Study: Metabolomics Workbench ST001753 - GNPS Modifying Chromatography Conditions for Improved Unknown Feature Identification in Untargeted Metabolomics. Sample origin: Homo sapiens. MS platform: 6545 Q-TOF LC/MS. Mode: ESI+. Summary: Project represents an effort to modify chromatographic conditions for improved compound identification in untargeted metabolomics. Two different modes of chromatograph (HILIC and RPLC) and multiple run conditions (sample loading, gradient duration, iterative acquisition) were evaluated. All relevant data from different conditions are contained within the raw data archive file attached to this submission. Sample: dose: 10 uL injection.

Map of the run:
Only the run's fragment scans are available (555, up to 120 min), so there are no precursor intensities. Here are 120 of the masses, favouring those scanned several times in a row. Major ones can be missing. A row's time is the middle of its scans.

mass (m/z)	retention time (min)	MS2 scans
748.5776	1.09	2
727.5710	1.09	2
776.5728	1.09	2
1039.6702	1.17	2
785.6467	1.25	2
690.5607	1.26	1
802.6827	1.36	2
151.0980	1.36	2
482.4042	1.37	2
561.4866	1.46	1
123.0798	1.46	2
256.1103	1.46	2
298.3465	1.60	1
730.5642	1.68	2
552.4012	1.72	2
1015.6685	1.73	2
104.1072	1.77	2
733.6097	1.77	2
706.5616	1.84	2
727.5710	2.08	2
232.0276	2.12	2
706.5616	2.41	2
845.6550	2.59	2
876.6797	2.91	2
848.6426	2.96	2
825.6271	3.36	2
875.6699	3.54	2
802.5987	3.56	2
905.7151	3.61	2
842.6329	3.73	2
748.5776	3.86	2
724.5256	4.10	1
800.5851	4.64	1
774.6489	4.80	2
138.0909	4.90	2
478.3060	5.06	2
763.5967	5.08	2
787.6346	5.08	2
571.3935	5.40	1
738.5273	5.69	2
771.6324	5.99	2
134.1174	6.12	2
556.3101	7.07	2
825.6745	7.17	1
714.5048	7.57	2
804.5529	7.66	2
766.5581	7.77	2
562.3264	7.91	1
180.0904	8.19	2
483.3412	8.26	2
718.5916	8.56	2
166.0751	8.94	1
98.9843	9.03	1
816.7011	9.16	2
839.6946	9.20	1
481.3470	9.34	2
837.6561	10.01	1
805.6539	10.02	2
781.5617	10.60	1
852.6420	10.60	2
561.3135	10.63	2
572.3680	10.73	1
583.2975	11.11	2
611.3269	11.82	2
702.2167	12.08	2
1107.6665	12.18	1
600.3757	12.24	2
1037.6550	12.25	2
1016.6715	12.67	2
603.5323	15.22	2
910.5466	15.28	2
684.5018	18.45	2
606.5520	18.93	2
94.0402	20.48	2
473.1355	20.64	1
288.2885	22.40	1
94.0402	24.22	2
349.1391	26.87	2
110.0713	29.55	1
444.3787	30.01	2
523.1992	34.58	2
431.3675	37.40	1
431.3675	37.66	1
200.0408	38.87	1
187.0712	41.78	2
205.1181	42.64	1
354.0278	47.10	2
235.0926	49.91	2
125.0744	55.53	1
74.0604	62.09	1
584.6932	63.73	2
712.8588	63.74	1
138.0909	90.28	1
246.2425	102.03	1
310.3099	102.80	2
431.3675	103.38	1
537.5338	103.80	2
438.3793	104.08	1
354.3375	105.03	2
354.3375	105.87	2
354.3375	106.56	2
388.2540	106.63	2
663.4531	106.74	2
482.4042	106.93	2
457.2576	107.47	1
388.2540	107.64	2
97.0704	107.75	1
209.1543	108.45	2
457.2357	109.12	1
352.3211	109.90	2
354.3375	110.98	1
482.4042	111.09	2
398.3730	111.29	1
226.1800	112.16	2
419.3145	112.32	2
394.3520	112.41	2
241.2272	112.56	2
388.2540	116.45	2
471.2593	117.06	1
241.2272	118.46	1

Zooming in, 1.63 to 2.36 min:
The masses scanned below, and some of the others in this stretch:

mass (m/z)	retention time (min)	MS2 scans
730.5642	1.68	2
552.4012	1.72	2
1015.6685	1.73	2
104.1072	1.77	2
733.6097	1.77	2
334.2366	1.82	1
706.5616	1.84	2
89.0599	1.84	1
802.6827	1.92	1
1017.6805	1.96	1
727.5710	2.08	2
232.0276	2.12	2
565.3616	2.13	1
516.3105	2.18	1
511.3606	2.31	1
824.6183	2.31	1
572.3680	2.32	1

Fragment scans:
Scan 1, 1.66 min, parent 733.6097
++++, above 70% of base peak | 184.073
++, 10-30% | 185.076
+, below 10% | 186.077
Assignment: Tentative composition C41H84N2O6P+. What was isolated is the M+2 isotope of that ion. Estimated probability 0.88.

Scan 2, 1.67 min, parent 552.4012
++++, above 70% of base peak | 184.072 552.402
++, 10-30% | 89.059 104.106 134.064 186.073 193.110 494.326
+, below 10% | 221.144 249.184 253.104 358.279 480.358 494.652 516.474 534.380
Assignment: Fragments are those of a lysophosphatidylcholine. Mass fits LPC 20:0, C28H58NO7P, as [M+H]+.
Annotated peaks:
  104.106: C5H14NO+
  184.072: C5H15NO4P+
  193.110: C11H15NO2+•
  249.184: C16H25O2+
  480.358: C28H51NO3P+
  494.326: C24H49NO7P+ loss of C4H10
  552.402: C28H59NO7P+ precursor

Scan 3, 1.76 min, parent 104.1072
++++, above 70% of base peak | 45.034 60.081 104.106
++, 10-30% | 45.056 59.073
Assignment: [M]+, C5H14NO, C[N+](C)(C)CCO, Choline [level 2]. Belongs to Organonitrogen compounds.
Annotated peaks:
  45.034: C2H5O+ loss of C3H9N
  60.081: C3H10N+ protonated trimethylamine
  104.106: C5H14NO+ precursor

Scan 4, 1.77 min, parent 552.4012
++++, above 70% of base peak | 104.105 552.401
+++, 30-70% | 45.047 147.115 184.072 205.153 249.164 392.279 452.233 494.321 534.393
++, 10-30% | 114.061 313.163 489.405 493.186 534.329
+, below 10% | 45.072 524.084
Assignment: LPC 20:0, C28H58NO7P, [M+H]+; lysophosphatidylcholine by its class-specific fragments.
Annotated peaks:
  184.072: C5H15NO4P+
  249.164: C19H21+
  494.321: C24H49NO7P+ loss of C4H10
  534.393: C28H57NO6P+ loss of H2O
  552.401: C28H59NO7P+ precursor

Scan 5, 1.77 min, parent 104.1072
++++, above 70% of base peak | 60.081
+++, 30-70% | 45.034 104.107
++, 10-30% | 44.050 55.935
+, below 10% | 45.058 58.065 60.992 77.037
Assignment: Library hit: Choline; C5H14NO; [M]+; C[N+](C)(C)CCO. Compound class: Organic nitrogen compounds / Organonitrogen compounds.
Annotated peaks:
  44.050: C2H6N+ loss of C3H8O
  45.034: C2H5O+ loss of C3H9N
  58.065: C3H8N+ dimethyliminium
  60.081: C3H10N+ protonated trimethylamine
  104.107: C5H14NO+ precursor

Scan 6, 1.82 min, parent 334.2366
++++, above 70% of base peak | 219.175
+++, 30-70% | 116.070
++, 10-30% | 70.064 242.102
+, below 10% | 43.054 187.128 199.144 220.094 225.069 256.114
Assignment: Ranked ion formulas (unconfirmed): C20H32NO3+, score 0.58. If right, neutral C20H31NO3, [M+H]+. Assuming C20H32NO3+: assigned ions: 219.175 C15H23O+, 116.070 C5H10NO2+, 43.054 C3H7+.

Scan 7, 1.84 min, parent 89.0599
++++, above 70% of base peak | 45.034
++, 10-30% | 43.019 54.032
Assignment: Composition C4H9O2+; not identified further. Estimated probability 0.95.
Annotated peaks:
  43.019: C2H3O+ loss of C2H6O
  45.034: C2H5O+ loss of C2H4O

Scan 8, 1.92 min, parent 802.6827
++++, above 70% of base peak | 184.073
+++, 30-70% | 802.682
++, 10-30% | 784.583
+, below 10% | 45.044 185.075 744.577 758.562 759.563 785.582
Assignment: Tentative composition C45H93N3O6P+. Another ion of the same compound would help confirm this. Estimated probability 0.87.
Annotated peaks:
  184.073: C5H15NO4P+
  802.682: C45H93N3O6P+ precursor

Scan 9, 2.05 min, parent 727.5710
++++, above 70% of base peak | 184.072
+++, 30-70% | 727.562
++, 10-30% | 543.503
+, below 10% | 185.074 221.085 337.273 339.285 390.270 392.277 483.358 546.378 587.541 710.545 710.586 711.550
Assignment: A weak lead: SM 36:3;O2, C41H79N2O6P, [M+H]+. Estimated probability 0.58.
Annotated peaks:
  184.072: C5H15NO4P+
  337.273: C21H37O3+

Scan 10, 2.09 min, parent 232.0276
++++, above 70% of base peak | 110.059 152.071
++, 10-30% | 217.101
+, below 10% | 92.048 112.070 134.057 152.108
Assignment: [M+H]+ of C8H9NO5S, probably Paracetamol sulfate, CC(=O)Nc1ccc(OS(=O)(=O)O)cc1. Estimated probability 0.75. Likely class: Organic sulfuric acids and derivatives.
Possible structures for C8H9NO5S [M+H]+ (probability):
  Paracetamol sulfate, CC(=O)Nc1ccc(OS(=O)(=O)O)cc1, p=0.75
  none of these, p=0.25
Annotated peaks:
  110.059: C6H8NO+ loss of C2H2O4S
  152.071: C8H10NO2+ loss of SO3

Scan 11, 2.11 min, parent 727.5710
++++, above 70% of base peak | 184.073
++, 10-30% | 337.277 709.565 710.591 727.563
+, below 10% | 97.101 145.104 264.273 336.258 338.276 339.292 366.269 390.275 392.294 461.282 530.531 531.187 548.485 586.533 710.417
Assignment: [M+H]+ of SM 36:3;O2, C41H79N2O6P (rule-based lipid annotation).
Annotated peaks:
  97.101: C7H13+
  184.073: C5H15NO4P+
  530.531: C36H68NO+ loss of C5H12NO5P
  586.533: C35H73NO3P+ loss of C6H7NO3
  709.565: C41H78N2O5P+ loss of H2O

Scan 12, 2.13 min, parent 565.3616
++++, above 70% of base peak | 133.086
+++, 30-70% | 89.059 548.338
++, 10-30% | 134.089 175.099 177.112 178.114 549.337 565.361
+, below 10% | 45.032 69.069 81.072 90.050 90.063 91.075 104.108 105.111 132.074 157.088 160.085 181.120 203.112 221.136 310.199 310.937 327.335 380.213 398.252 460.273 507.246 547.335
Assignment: Tentative composition C24H54NO13+. What was isolated is the M+1 isotope of that ion. Estimated probability 0.64.

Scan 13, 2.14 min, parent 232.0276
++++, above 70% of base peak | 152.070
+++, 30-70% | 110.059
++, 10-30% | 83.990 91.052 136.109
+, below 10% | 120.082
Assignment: [M+H]+ of C8H9NO5S, probably Paracetamol sulfate, CC(=O)Nc1ccc(OS(=O)(=O)O)cc1. Estimated probability 0.73. Likely class: Organic sulfuric acids and derivatives.
Possible structures for C8H9NO5S [M+H]+ (probability):
  Paracetamol sulfate, CC(=O)Nc1ccc(OS(=O)(=O)O)cc1, p=0.73
  none of these, p=0.27
Annotated peaks:
  83.990: C3H2NS+ loss of C5H8O5
  110.059: C6H8NO+ loss of C2H2O4S
  152.070: C8H10NO2+ loss of SO3

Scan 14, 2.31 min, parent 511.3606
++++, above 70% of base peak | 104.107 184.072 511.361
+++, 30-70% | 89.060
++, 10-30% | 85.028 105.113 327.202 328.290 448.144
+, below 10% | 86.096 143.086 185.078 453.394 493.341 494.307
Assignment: Small ions: 143.086 C11H11+, 104.107 C5H14NO+, 89.060 C4H9O2+, 86.096 C5H12N+, 85.028 C4H5O2+. Possible markers: 104.107 (choline), 89.060 (polyethylene glycol unit).

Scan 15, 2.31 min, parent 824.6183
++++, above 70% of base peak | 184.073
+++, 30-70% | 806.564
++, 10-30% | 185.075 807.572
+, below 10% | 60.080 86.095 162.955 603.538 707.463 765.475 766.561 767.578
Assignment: Tentative composition C47H87NO8P+. Estimated probability 0.89. Likely class: Glycerophospholipids.
Annotated peaks:
  60.080: C3H10N+
  86.095: C5H12N+
  184.073: C5H15NO4P+

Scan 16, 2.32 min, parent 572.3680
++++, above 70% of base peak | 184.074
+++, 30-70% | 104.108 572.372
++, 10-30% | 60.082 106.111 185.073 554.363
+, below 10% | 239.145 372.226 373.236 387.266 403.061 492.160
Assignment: Fragments are those of a lysophosphatidylcholine. Mass fits LPC 22:4, C30H54NO7P, as [M+H]+.
Annotated peaks:
  60.082: C3H10N+
  104.108: C5H14NO+
  184.074: C5H15NO4P+
  387.266: C21H40O4P+ loss of C9H15NO3
  554.363: C30H53NO6P+ loss of H2O
  572.372: C30H55NO7P+ precursor

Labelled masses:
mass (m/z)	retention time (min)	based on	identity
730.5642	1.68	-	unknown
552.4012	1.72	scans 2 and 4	LPC 20:0, C28H58NO7P [M+H]+
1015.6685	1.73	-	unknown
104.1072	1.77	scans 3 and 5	putatively Choline, C5H14NO [M]+
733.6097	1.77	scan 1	perhaps an isotope peak of C41H84N2O6P+
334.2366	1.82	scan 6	unknown
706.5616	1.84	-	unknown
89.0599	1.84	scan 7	C4H9O2+
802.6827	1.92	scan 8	tentatively C45H93N3O6P+
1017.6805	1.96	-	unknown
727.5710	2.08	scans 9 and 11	SM 36:3;O2, C41H79N2O6P [M+H]+
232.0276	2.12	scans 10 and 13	likely Paracetamol sulfate, C8H9NO5S [M+H]+
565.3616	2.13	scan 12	perhaps an isotope peak of C24H54NO13+
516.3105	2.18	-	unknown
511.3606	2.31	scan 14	unknown
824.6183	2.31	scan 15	tentatively C47H87NO8P+
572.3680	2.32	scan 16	LPC 22:4, C30H54NO7P [M+H]+